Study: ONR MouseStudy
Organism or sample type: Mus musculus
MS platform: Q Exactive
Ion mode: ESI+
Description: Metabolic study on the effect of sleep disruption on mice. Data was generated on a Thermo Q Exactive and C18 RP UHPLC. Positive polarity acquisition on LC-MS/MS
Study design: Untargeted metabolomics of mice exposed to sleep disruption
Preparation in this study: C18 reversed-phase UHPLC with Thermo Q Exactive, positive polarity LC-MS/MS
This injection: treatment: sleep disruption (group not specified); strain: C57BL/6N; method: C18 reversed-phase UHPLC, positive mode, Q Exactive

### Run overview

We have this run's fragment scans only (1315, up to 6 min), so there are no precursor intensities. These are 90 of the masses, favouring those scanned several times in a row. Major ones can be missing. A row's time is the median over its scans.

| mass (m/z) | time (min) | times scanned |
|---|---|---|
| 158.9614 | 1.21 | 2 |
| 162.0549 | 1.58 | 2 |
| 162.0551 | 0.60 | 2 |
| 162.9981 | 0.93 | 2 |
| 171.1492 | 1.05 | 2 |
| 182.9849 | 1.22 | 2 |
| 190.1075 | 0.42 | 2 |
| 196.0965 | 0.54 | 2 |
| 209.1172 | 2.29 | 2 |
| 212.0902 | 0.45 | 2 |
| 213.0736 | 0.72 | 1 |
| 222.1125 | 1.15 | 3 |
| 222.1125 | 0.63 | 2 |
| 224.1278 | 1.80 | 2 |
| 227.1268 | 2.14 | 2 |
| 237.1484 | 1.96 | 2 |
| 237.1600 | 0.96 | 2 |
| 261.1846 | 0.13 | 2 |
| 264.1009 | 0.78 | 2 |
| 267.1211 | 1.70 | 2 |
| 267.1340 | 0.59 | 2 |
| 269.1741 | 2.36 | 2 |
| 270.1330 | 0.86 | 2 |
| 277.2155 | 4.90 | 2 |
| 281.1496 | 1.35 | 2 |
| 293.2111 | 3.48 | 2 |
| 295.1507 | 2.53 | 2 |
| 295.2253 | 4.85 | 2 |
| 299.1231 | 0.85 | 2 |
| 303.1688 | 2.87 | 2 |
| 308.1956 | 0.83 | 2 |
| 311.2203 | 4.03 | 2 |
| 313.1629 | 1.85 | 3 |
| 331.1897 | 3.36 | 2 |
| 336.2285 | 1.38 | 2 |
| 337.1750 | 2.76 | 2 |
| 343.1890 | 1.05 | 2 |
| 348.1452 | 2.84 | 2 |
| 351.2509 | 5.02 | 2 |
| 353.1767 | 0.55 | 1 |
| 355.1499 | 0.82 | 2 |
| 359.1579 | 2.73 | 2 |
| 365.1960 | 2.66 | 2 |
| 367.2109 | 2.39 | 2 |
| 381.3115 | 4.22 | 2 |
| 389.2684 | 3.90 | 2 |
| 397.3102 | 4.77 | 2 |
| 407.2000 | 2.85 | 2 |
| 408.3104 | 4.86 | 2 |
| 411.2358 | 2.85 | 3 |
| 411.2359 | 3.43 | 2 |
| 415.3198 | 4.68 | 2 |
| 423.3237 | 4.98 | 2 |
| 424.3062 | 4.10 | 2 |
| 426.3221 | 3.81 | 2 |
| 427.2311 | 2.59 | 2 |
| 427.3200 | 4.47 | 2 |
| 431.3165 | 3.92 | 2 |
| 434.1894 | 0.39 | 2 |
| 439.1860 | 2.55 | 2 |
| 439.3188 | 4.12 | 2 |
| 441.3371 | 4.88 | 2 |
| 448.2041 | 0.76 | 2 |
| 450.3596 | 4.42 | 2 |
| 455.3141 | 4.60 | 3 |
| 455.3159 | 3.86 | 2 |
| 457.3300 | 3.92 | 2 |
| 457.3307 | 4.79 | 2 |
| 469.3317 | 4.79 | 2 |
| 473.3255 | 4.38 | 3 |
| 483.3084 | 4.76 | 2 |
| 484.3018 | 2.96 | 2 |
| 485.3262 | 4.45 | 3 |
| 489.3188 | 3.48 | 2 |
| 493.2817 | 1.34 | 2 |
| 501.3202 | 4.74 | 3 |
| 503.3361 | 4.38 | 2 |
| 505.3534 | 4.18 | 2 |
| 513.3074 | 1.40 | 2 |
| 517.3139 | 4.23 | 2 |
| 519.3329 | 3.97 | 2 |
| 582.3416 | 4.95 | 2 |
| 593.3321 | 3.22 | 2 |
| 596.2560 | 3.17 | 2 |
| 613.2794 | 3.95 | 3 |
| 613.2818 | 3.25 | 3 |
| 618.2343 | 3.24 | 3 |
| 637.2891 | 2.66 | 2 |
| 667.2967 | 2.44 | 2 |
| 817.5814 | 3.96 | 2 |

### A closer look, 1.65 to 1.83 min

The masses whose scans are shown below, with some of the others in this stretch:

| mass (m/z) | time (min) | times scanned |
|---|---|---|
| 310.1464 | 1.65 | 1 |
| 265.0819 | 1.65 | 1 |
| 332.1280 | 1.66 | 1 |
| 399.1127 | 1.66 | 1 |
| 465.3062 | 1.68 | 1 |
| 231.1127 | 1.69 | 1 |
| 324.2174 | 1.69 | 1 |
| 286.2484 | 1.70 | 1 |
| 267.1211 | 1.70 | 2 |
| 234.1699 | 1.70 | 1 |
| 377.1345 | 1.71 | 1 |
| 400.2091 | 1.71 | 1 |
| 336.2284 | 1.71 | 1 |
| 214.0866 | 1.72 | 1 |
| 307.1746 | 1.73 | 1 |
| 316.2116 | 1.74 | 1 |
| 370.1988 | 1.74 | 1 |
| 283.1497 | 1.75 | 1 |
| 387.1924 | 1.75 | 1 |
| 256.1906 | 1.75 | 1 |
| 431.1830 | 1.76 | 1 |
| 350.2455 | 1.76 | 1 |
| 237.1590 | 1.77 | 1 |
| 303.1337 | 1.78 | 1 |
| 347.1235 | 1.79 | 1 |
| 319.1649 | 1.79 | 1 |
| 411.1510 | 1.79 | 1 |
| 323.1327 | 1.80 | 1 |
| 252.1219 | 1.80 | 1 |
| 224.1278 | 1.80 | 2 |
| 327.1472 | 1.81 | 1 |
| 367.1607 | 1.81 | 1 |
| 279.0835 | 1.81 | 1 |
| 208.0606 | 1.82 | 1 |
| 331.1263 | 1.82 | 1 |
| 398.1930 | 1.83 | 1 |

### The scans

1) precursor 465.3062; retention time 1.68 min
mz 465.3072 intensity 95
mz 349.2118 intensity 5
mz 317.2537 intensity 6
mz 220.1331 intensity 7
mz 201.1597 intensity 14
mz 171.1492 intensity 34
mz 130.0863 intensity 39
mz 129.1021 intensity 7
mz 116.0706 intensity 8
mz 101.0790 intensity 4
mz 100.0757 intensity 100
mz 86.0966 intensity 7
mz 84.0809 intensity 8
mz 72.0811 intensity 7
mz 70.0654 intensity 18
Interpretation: Likely formula C24H40N4O5 ([M+H]+, ion C24H41N4O5+). Confidence 0.76.
Peaks:
70.0654: C4H8N+
72.0811: C4H10N+
84.0809: C5H10N+
86.0966: C5H12N+
100.0757: C5H10NO+
116.0706: C5H10NO2+
129.1021: C6H13N2O+
130.0863: C6H12NO2+
171.1492: C9H19N2O+
201.1597: C10H21N2O2+
220.1331: C13H18NO2+
317.2537: C15H33N4O3+
349.2118: C19H29N2O4+
465.3072: C24H41N4O5+ (precursor)
Chance of each structure for C24H40N4O5 [M+H]+:
CC(=O)NCCCNCCCCN(CCCNC(=O)C(C)O)C(=O)CCc1ccc(O)cc1 (in silico), p=11%
not listed, p=89%

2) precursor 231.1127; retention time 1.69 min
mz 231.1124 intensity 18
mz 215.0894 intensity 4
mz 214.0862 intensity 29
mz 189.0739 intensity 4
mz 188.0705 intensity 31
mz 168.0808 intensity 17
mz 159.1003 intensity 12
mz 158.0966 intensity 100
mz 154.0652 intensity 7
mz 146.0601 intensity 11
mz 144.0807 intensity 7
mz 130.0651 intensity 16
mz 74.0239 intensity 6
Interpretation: Level 2: Tetrahydroharman-3-carboxylic acid | C13H14N2O2 | [M+H]+ | CC1NC(C(=O)O)Cc2c1[nH]c1ccccc21 Regioisomers cannot be ruled out by MS2.
Peaks:
74.0239: C2H4NO2+
130.0651: C9H8N+ indolylmethyl (quinolinium)
144.0807: C10H10N+ (C3H5NO2 lost)
146.0601: C9H8NO+ (C4H7NO lost)
154.0652: C11H8N+ (C2H7NO2 lost)
158.0966: C11H12N+ (C2H3NO2 lost)
168.0808: C12H10N+ (CH5NO2 lost)
188.0705: C11H10NO2+ (C2H5N lost)
214.0862: C13H12NO2+ (NH3 lost)
231.1124: C13H15N2O2+ (precursor)

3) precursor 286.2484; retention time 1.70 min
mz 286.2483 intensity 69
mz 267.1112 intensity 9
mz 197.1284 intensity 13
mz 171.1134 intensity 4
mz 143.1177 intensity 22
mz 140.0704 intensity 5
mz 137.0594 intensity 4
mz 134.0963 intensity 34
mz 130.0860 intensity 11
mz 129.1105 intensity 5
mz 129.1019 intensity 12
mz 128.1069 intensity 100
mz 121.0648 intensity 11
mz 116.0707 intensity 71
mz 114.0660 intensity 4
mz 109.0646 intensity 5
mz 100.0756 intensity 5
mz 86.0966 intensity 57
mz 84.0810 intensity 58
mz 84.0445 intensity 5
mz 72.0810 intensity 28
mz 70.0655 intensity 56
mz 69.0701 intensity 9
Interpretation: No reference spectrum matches. Candidate ion formulas, none certain: C15H32N3O2+, score 0.19. Small ions: 116.0707 C5H10NO2+, 86.0966 C5H12N+, 84.0810 C5H10N+, 72.0810 C4H10N+, 70.0655 C4H8N+, 69.0701 C5H9+. Possible markers: 86.0966 (leucine or isoleucine immonium), 84.0810 (lysine or pipecolate immonium), 70.0655 (proline immonium).

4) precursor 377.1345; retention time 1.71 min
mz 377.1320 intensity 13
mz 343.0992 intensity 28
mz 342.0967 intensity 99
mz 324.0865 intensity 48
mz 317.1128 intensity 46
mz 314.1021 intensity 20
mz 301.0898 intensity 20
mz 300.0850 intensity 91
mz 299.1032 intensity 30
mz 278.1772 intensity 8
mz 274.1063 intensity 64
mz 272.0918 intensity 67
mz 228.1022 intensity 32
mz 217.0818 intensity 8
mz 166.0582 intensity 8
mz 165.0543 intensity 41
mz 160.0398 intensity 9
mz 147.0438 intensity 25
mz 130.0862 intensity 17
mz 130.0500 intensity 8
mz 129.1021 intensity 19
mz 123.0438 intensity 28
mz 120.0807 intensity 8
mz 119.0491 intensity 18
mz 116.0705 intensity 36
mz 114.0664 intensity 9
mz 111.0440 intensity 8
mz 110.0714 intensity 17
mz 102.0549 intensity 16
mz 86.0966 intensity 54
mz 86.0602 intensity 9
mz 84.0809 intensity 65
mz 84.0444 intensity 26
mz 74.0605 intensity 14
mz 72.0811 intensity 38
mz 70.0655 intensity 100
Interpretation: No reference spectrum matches. Candidate ion formulas, none certain: C18H21N2O7+, score 0.64. Top candidate: [M+H]+ of C18H20N2O7. Assuming C18H21N2O7+: fragment formulas: 342.0967 C18H16NO6+, 324.0865 C18H14NO5+, 317.1128 C16H17N2O5+, 314.1021 C17H16NO5+, 300.0850 C16H14NO5+, 299.1032 C16H15N2O4+, 274.1063 C15H16NO4+, 272.0918 C15H14NO4+, 228.1022 C14H14NO2+, 217.0818 C8H13N2O5+, 165.0543 C9H9O3+, 160.0398 C9H6NO2+, 147.0438 C9H7O2+, 130.0862 C6H12NO2+, 130.0500 C5H8NO3+, 129.1021 C6H13N2O+, 123.0438 C7H7O2+, 120.0807 C8H10N+, 119.0491 C8H7O+, 116.0705 C5H10NO2+, 111.0440 C6H7O2+, 102.0549 C4H8NO2+, 86.0966 C5H12N+, 86.0602 C4H8NO+, 84.0809 C5H10N+, 84.0444 C4H6NO+, 74.0605 C3H8NO+, 72.0811 C4H10N+, 70.0655 C4H8N+. Precursor loses H2O + NH3 to 342.0967, C2H4O2 to 317.1128.

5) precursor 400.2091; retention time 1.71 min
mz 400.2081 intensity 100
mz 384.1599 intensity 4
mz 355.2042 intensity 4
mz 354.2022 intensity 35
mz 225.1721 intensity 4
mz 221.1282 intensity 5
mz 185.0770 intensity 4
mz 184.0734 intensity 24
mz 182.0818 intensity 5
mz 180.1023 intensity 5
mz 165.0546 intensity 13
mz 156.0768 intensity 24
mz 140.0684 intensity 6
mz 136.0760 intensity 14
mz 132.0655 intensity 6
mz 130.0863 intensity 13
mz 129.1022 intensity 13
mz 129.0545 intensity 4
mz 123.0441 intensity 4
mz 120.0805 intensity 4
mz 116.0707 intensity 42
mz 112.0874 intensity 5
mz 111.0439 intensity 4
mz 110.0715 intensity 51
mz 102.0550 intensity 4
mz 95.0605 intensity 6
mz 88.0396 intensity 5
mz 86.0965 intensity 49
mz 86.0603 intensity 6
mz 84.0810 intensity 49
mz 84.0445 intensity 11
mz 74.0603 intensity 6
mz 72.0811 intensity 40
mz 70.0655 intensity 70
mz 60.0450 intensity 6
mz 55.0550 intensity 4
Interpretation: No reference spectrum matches. Candidate ion formulas, none certain: C18H30N3O7+, score 0.23. Small ions: 136.0760 C8H10NO+, 132.0655 C5H10NO3+, 120.0805 C8H10N+, 116.0707 C5H10NO2+, 102.0550 C4H8NO2+, 95.0605 C5H7N2+, 88.0396 C3H6NO2+, 86.0965 C5H12N+, 86.0603 C4H8NO+, 84.0810 C5H10N+, 84.0445 C4H6NO+, 74.0603 C3H8NO+, 72.0811 C4H10N+, 70.0655 C4H8N+, 60.0450 C2H6NO+, 55.0550 C4H7+. Possible markers: 136.0760 (tyrosine immonium), 84.0810 (lysine or pipecolate immonium), 84.0445 (glutamate or glutamine fragment).

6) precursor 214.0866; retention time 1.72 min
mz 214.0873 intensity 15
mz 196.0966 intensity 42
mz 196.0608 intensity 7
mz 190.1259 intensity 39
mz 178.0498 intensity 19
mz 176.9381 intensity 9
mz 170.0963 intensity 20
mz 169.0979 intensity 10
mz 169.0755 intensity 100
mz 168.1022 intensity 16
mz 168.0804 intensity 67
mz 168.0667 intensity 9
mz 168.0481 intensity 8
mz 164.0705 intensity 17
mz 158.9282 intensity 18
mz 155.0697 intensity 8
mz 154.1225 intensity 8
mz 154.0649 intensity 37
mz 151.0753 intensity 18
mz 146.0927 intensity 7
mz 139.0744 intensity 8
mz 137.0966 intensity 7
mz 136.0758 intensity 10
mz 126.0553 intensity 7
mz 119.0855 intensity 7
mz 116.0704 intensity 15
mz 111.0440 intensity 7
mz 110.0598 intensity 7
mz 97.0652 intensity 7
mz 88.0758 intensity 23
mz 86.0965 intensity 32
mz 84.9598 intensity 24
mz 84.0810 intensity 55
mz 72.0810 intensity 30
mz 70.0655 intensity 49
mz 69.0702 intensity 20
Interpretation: Appears at about the same time as scan 2, and together they fit one molecule, C13H14N2O2, as [M+H]+ there and [M+H-NH3]+ here. So this ion is probably C13H12NO2+.

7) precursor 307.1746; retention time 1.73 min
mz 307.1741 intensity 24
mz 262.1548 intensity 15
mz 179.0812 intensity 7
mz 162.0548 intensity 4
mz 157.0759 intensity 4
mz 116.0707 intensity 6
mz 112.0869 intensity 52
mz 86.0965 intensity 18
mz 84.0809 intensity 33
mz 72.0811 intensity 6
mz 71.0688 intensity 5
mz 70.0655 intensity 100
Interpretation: Best ion formula, uncertain: C15H23N4O3+. Confidence 0.53.
Peaks:
70.0655: C4H8N+
72.0811: C4H10N+
84.0809: C5H10N+
86.0965: C5H12N+
112.0869: C5H10N3+
116.0707: C5H10NO2+
157.0759: C10H9N2+
162.0548: C9H8NO2+
179.0812: C9H11N2O2+
262.1548: C14H20N3O2+ (CH3NO lost)
307.1741: C15H23N4O3+ (precursor)

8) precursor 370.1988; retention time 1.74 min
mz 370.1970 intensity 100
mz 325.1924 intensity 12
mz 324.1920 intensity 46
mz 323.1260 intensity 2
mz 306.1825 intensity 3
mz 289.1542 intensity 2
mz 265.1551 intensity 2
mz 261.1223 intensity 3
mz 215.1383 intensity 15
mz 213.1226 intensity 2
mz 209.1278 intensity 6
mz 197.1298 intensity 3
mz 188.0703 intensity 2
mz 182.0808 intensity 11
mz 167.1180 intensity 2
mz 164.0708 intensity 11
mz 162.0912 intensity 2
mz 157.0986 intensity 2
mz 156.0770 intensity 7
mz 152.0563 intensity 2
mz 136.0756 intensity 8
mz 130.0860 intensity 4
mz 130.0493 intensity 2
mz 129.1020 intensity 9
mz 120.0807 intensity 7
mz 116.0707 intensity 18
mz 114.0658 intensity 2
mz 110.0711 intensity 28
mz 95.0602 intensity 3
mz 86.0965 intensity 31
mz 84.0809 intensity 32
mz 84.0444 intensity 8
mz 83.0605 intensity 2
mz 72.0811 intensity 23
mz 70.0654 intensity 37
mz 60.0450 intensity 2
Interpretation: Likely formula C17H27N3O6 ([M+H]+, ion C17H28N3O6+). A better scan would help confirm this. Confidence 0.78.
Peaks:
60.0450: C2H6NO+
70.0654: C4H8N+
72.0811: C4H10N+
83.0605: C4H7N2+
84.0444: C4H6NO+
84.0809: C5H10N+
86.0965: C5H12N+
95.0602: C5H7N2+
110.0711: C5H8N3+
114.0658: C4H8N3O+
116.0707: C5H10NO2+
120.0807: C8H10N+
129.1020: C6H13N2O+
130.0493: C5H8NO3+
130.0860: C6H12NO2+
136.0756: C8H10NO+
152.0563: C4H10NO5+
156.0770: C6H10N3O2+
162.0912: C10H12NO+
164.0708: C9H10NO2+
167.1180: C9H15N2O+
182.0808: C9H12NO3+
188.0703: C11H10NO2+
209.1278: C11H17N2O2+
213.1226: C10H17N2O3+
215.1383: C10H19N2O3+
261.1223: C14H17N2O3+
265.1551: C14H21N2O3+
289.1542: C16H21N2O3+
306.1825: C16H24N3O3+ (CH2O2 + H2O lost)
324.1920: C16H26N3O4+ (CH2O2 lost)
370.1970: C17H28N3O6+ (precursor)
Chance of each structure for C17H27N3O6 [M+H]+:
O=C(O)CCCCCCCCC(O)C(=O)NC(Cc1cnc[nH]1)C(=O)O (in silico), p=6%
O=C(O)CCCCCCCC(O)CC(=O)NC(Cc1cnc[nH]1)C(=O)O (in silico), p=4%
not listed, p=90%

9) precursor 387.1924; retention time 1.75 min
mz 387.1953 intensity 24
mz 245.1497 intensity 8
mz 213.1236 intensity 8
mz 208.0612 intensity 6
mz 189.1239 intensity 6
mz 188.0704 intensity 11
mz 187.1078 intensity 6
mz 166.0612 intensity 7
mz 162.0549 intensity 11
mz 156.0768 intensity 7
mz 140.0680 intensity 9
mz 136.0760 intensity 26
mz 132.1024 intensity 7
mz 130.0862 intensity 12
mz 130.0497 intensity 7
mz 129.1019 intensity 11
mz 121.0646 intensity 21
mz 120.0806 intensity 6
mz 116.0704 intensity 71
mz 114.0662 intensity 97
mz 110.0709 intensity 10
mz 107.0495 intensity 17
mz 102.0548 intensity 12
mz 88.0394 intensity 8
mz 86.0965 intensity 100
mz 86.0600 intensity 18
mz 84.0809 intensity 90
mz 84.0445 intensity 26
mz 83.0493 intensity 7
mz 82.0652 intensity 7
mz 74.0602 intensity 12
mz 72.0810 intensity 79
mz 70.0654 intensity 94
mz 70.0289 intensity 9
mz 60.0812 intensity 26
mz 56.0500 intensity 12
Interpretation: Likely formula C21H27N2O5 ([M]+, ion C21H27N2O5+). Confidence 0.86.
Peaks:
56.0500: C3H6N+
60.0812: C3H10N+
70.0289: C3H4NO+
70.0654: C4H8N+
72.0810: C4H10N+
74.0602: C3H8NO+
82.0652: C5H8N+
83.0493: C5H7O+
84.0445: C4H6NO+
84.0809: C5H10N+
86.0600: C4H8NO+
86.0965: C5H12N+
88.0394: C3H6NO2+
102.0548: C4H8NO2+
107.0495: C7H7O+
116.0704: C5H10NO2+
120.0806: C8H10N+
121.0646: C8H9O+
129.1019: C6H13N2O+
130.0497: C5H8NO3+
130.0862: C6H12NO2+
132.1024: C6H14NO2+
136.0760: C8H10NO+
162.0549: C9H8NO2+
187.1078: C8H15N2O3+
188.0704: C11H10NO2+
189.1239: C8H17N2O3+
208.0612: C10H10NO4+
213.1236: C10H17N2O3+
245.1497: C11H21N2O4+
387.1953: C21H27N2O5+ (precursor)
Chance of each structure for C21H27N2O5 [M]+:
C[N+](C)(C)C(Cc1ccc(O)cc1)C(=O)NC(Cc1ccc(O)cc1)C(=O)O (in silico), p=22%
not listed, p=78%

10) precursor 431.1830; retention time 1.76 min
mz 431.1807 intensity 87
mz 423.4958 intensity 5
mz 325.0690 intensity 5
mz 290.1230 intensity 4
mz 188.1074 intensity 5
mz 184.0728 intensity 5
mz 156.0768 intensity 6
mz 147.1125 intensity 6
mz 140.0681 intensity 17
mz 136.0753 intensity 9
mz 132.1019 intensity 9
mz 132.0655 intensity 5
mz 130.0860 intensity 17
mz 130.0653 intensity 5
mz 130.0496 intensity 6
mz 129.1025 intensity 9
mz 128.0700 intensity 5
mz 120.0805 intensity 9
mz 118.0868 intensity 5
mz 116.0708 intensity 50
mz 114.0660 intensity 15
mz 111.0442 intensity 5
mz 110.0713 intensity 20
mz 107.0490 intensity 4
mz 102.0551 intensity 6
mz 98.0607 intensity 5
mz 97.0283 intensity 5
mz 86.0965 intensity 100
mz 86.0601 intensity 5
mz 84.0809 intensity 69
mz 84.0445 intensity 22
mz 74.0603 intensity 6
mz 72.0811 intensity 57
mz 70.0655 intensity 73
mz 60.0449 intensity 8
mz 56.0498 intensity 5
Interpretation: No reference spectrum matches. No confident formula. Small ions: 147.1125 C6H15N2O2+, 130.0653 C9H8N+, 130.0496 C5H8NO3+, 129.1025 C6H13N2O+, 120.0805 C8H10N+, 116.0708 C5H10NO2+, 114.0660 C4H8N3O+, 102.0551 C4H8NO2+, 86.0965 C5H12N+, 86.0601 C4H8NO+, 84.0809 C5H10N+, 84.0445 C4H6NO+, 74.0603 C3H8NO+, 72.0811 C4H10N+, 70.0655 C4H8N+, 60.0449 C2H6NO+, 56.0498 C3H6N+. Possible markers: 84.0809 (lysine or pipecolate immonium), 84.0445 (glutamate or glutamine fragment), 70.0655 (proline immonium).

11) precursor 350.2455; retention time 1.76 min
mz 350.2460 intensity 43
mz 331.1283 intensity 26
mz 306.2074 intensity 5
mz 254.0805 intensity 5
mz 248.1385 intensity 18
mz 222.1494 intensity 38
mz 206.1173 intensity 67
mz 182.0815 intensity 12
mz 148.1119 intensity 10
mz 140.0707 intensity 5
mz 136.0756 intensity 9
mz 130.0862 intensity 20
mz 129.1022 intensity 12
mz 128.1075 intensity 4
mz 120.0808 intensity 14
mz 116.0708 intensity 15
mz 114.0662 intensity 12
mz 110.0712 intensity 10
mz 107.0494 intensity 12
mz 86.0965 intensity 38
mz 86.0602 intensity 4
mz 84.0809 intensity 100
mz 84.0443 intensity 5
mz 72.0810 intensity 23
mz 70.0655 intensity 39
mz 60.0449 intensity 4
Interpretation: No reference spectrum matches. No confident formula. Small ions: 148.1119 C10H14N+, 120.0808 C8H10N+, 116.0708 C5H10NO2+, 107.0494 C7H7O+, 86.0965 C5H12N+, 84.0809 C5H10N+, 72.0810 C4H10N+, 70.0655 C4H8N+. Possible markers: 86.0965 (leucine or isoleucine immonium), 84.0809 (lysine or pipecolate immonium), 70.0655 (proline immonium).

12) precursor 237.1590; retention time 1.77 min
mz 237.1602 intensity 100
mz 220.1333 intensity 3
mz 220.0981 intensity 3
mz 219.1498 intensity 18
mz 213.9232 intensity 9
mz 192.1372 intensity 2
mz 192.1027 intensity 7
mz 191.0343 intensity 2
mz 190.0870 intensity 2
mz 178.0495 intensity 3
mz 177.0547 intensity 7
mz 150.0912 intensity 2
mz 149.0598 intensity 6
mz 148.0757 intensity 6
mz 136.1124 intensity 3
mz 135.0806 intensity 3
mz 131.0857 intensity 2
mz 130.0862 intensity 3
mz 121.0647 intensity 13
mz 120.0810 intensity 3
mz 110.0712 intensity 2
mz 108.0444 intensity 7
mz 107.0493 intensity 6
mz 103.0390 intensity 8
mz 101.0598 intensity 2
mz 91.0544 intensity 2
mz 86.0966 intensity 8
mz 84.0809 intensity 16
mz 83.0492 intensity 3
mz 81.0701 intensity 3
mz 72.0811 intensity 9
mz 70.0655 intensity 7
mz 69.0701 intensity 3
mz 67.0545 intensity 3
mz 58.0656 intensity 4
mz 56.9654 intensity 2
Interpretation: Best ion formula, uncertain: C13H21N2O2+. Confidence 0.85.
Peaks:
58.0656: C3H8N+
67.0545: C5H7+
69.0701: C5H9+
70.0655: C4H8N+
72.0811: C4H10N+
81.0701: C6H9+
83.0492: C5H7O+
84.0809: C5H10N+
86.0966: C5H12N+
91.0544: C7H7+
101.0598: C5H9O2+
107.0493: C7H7O+
108.0444: C6H6NO+
120.0810: C8H10N+
121.0647: C8H9O+
130.0862: C6H12NO2+
131.0857: C10H11+
135.0806: C9H11O+
136.1124: C9H14N+
148.0757: C9H10NO+ (C4H11NO lost)
149.0598: C9H9O2+ (C4H12N2 lost)
150.0912: C9H12NO+ (C4H9NO lost)
192.1027: C11H14NO2+ (C2H7N lost)
192.1372: C12H18NO+ (CH3NO lost)
219.1498: C13H19N2O+ (H2O lost)
220.1333: C13H18NO2+ (NH3 lost)
237.1602: C13H21N2O2+ (precursor)

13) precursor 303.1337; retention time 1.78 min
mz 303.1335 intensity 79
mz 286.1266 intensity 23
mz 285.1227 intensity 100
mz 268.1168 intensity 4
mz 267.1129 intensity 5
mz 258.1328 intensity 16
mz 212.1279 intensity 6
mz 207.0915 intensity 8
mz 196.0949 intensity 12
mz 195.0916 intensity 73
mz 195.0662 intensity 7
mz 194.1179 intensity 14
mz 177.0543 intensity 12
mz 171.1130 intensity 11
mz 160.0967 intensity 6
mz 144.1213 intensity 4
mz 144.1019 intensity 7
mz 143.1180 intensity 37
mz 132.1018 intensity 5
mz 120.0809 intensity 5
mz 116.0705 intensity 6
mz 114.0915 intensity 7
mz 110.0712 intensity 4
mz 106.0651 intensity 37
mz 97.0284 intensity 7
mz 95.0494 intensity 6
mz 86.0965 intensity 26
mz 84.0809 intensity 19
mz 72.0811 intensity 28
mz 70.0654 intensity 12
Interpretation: Tentatively Aspergillspin B, OCC(O)C(O)CC(O)c1nccc2c1[nH]c1ccccc12 (C16H18N2O4, [M+H]+). Confidence 0.50.
Peaks:
70.0654: C4H8N+
72.0811: C4H10N+
84.0809: C5H10N+
86.0965: C5H12N+
95.0494: C6H7O+
97.0284: C5H5O2+
106.0651: C7H8N+
114.0915: C6H12NO+
116.0705: C5H10NO2+
120.0809: C8H10N+
132.1018: C6H14NO2+
144.1019: C7H14NO2+
160.0967: C7H14NO3+
171.1130: C8H15N2O2+
177.0543: C10H9O3+
194.1179: C11H16NO2+
195.0662: C10H11O4+
195.0916: C13H11N2+
207.0915: C14H11N2+
267.1129: C16H15N2O2+ (2 H2O lost)
285.1227: C16H17N2O3+ (H2O lost)
303.1335: C16H19N2O4+ (precursor)
Chance of each structure for C16H18N2O4 [M+H]+:
Aspergillspin B, OCC(O)C(O)CC(O)c1nccc2c1[nH]c1ccccc12, p=50%
not listed, p=50%

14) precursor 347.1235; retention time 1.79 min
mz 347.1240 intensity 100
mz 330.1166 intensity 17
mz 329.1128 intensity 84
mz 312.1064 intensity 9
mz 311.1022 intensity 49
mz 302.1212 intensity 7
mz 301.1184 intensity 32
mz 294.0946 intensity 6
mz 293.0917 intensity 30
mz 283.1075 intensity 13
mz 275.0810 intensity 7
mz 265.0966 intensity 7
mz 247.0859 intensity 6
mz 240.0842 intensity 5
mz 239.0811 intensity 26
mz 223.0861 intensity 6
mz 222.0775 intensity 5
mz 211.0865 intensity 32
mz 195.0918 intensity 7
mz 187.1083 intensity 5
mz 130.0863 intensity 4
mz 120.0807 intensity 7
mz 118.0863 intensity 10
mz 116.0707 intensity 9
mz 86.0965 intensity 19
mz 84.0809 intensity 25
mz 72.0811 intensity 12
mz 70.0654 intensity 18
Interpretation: Likely formula C17H18N2O6 ([M+H]+, ion C17H19N2O6+). Confidence 0.86.
Peaks:
70.0654: C4H8N+
72.0811: C4H10N+
84.0809: C5H10N+
86.0965: C5H12N+
116.0707: C5H10NO2+
118.0863: C5H12NO2+
120.0807: C8H10N+
130.0863: C6H12NO2+
195.0918: C13H11N2+
211.0865: C13H11N2O+
222.0775: C11H12NO4+
223.0861: C14H11N2O+
239.0811: C14H11N2O2+
247.0859: C16H11N2O+
265.0966: C16H13N2O2+
275.0810: C17H11N2O2+
283.1075: C16H15N2O3+ (CH2O2 + H2O lost)
293.0917: C17H13N2O3+ (3 H2O lost)
301.1184: C16H17N2O4+ (CH2O2 lost)
311.1022: C17H15N2O4+ (2 H2O lost)
329.1128: C17H17N2O5+ (H2O lost)
347.1240: C17H19N2O6+ (precursor)
Chance of each structure for C17H18N2O6 [M+H]+:
O=C(O)c1cc2c([nH]c3ccccc32)c(C(O)CC(O)C(O)CO)n1 (in silico), p=18%
not listed, p=82%

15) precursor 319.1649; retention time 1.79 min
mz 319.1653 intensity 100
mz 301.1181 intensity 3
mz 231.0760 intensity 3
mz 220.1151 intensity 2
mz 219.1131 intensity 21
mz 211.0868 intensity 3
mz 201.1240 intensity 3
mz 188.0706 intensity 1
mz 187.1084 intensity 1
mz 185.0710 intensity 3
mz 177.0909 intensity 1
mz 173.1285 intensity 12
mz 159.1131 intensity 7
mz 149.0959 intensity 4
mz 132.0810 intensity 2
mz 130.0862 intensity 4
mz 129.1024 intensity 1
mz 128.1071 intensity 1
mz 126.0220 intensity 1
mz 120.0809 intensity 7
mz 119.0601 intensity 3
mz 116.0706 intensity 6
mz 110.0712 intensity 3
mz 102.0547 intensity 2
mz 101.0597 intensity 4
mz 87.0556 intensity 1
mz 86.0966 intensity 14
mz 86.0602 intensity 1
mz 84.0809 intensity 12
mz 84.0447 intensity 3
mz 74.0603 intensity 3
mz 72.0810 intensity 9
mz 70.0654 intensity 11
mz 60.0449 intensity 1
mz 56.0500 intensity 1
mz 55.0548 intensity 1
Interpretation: Likely formula C17H22N2O4 ([M+H]+, ion C17H23N2O4+). A better scan would help confirm this. Confidence 0.72.
Peaks:
55.0548: C4H7+
56.0500: C3H6N+
60.0449: C2H6NO+
70.0654: C4H8N+
72.0810: C4H10N+
74.0603: C3H8NO+
84.0447: C4H6NO+
84.0809: C5H10N+
86.0602: C4H8NO+
86.0966: C5H12N+
87.0556: C3H7N2O+
101.0597: C5H9O2+
102.0547: C4H8NO2+
116.0706: C5H10NO2+
119.0601: C7H7N2+
120.0809: C8H10N+
128.1071: C7H14NO+
129.1024: C6H13N2O+
130.0862: C6H12NO2+
132.0810: C9H10N+
149.0959: C10H13O+
159.1131: C7H15N2O2+
173.1285: C8H17N2O2+
177.0909: C11H13O2+
185.0710: C11H9N2O+
187.1084: C8H15N2O3+
188.0706: C11H10NO2+
201.1240: C9H17N2O3+
219.1131: C12H15N2O2+
231.0760: C12H11N2O3+ (C5H12O lost)
319.1653: C17H23N2O4+ (precursor)

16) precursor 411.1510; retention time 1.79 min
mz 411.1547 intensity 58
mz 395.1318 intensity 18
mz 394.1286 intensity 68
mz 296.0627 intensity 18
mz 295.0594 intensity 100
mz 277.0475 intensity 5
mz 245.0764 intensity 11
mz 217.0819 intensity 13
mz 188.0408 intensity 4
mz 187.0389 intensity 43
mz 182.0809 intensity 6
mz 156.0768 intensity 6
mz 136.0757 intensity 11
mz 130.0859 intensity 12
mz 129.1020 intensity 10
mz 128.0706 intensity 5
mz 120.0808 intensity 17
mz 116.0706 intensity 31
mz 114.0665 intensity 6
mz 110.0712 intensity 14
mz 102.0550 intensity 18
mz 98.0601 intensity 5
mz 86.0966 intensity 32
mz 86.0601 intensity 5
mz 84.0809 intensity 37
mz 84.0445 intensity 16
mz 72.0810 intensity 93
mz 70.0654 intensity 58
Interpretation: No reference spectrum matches. No confident formula. Small ions: 120.0808 C8H10N+, 116.0706 C5H10NO2+, 102.0550 C4H8NO2+, 86.0966 C5H12N+, 86.0601 C4H8NO+, 84.0809 C5H10N+, 84.0445 C4H6NO+, 72.0810 C4H10N+, 70.0654 C4H8N+. Possible markers: 120.0808 (phenylalanine immonium), 86.0966 (leucine or isoleucine immonium), 84.0809 (lysine or pipecolate immonium).

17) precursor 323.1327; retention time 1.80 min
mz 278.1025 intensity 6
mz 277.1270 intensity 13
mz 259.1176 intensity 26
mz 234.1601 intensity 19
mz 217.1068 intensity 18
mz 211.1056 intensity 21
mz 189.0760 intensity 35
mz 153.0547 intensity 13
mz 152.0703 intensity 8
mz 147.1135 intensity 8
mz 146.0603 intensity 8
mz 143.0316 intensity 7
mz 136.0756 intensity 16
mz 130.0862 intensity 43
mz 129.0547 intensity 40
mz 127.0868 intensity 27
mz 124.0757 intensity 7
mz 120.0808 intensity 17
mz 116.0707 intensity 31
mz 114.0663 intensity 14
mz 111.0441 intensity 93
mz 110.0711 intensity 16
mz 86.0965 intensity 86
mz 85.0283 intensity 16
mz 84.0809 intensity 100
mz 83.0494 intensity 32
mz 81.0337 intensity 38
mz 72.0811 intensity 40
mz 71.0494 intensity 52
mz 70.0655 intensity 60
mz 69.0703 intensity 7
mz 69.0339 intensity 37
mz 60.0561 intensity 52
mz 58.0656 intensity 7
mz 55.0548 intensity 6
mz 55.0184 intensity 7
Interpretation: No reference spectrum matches. No confident formula. Precursor loses CH2O2 to 277.1270, CH2O2 + H2O to 259.1176. Small ions: 120.0808 C8H10N+, 116.0707 C5H10NO2+, 86.0965 C5H12N+, 85.0283 C4H5O2+, 84.0809 C5H10N+, 83.0494 C5H7O+, 72.0811 C4H10N+, 71.0494 C4H7O+, 70.0655 C4H8N+, 69.0703 C5H9+, 69.0339 C4H5O+, 58.0656 C3H8N+, 55.0548 C4H7+, 55.0184 C3H3O+. Possible markers: 120.0808 (phenylalanine immonium), 86.0965 (leucine or isoleucine immonium), 84.0809 (lysine or pipecolate immonium).

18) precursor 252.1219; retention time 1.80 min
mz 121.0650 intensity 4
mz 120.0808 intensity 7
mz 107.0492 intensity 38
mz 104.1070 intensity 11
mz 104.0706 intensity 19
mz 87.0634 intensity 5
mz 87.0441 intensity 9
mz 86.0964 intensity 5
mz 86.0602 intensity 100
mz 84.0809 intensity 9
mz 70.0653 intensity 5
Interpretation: Likely formula C13H17NO4 ([M+H]+, ion C13H18NO4+). Confidence 0.93.
Peaks:
70.0653: C4H8N+
84.0809: C5H10N+
86.0602: C4H8NO+
86.0964: C5H12N+
87.0441: C4H7O2+
104.0706: C4H10NO2+
104.1070: C5H14NO+
107.0492: C7H7O+
120.0808: C8H10N+
121.0650: C8H9O+
Chance of each structure for C13H17NO4 [M+H]+:
O=C(O)CCCNC(=O)CCc1ccc(O)cc1 (in silico), p=21%
not listed, p=79%

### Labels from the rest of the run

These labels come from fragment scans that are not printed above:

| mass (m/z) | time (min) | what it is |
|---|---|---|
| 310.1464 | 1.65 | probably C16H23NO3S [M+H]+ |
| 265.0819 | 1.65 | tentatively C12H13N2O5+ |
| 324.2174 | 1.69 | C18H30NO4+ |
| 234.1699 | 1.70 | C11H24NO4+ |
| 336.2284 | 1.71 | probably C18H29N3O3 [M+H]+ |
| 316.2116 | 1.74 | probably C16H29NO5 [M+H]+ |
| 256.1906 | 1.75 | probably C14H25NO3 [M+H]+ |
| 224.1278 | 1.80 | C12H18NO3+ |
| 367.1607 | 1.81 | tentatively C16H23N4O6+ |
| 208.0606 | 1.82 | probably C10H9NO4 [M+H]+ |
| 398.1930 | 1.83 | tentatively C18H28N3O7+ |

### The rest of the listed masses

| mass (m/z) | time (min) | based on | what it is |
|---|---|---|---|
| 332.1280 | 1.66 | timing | probably [M+Na]+ of the molecule that gives 310.1464 (C16H23NO3S) |
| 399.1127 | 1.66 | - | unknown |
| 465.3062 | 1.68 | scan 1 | probably C24H40N4O5 [M+H]+ |
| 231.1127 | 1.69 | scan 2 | putatively Tetrahydroharman-3-carboxylic acid, C13H14N2O2 [M+H]+ |
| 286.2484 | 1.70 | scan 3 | unknown |
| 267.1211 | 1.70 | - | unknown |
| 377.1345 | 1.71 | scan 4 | unknown |
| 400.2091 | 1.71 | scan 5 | unknown |
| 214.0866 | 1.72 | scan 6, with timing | probably [M+H-NH3]+ of the molecule that gives 231.1127 (putatively Tetrahydroharman-3-carboxylic acid) |
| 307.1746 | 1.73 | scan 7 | tentatively C15H23N4O3+ |
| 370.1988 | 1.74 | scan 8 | probably C17H27N3O6 [M+H]+ |
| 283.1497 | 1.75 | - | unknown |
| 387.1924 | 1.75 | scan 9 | probably C21H27N2O5 [M]+ |
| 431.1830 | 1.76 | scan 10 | unknown |
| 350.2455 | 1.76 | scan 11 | unknown |
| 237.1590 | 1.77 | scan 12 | tentatively C13H21N2O2+ |
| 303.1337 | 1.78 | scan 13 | tentatively Aspergillspin B, C16H18N2O4 [M+H]+ |
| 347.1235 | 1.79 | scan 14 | probably C17H18N2O6 [M+H]+ |
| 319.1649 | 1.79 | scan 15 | probably C17H22N2O4 [M+H]+ |
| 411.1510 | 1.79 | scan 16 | unknown |
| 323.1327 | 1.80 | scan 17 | unknown |
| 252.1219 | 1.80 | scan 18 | probably C13H17NO4 [M+H]+ |
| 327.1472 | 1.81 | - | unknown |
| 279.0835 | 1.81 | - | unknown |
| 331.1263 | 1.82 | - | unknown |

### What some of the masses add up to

- At 1.65 min, 2 masses probably come from one molecule, C16H23NO3S: 310.1464 [M+H]+ and 332.1280 [M+Na]+.
- At 1.69 min, 2 masses probably come from one molecule, putatively Tetrahydroharman-3-carboxylic acid (C13H14N2O2): 231.1127 [M+H]+ and 214.0866 [M+H-NH3]+.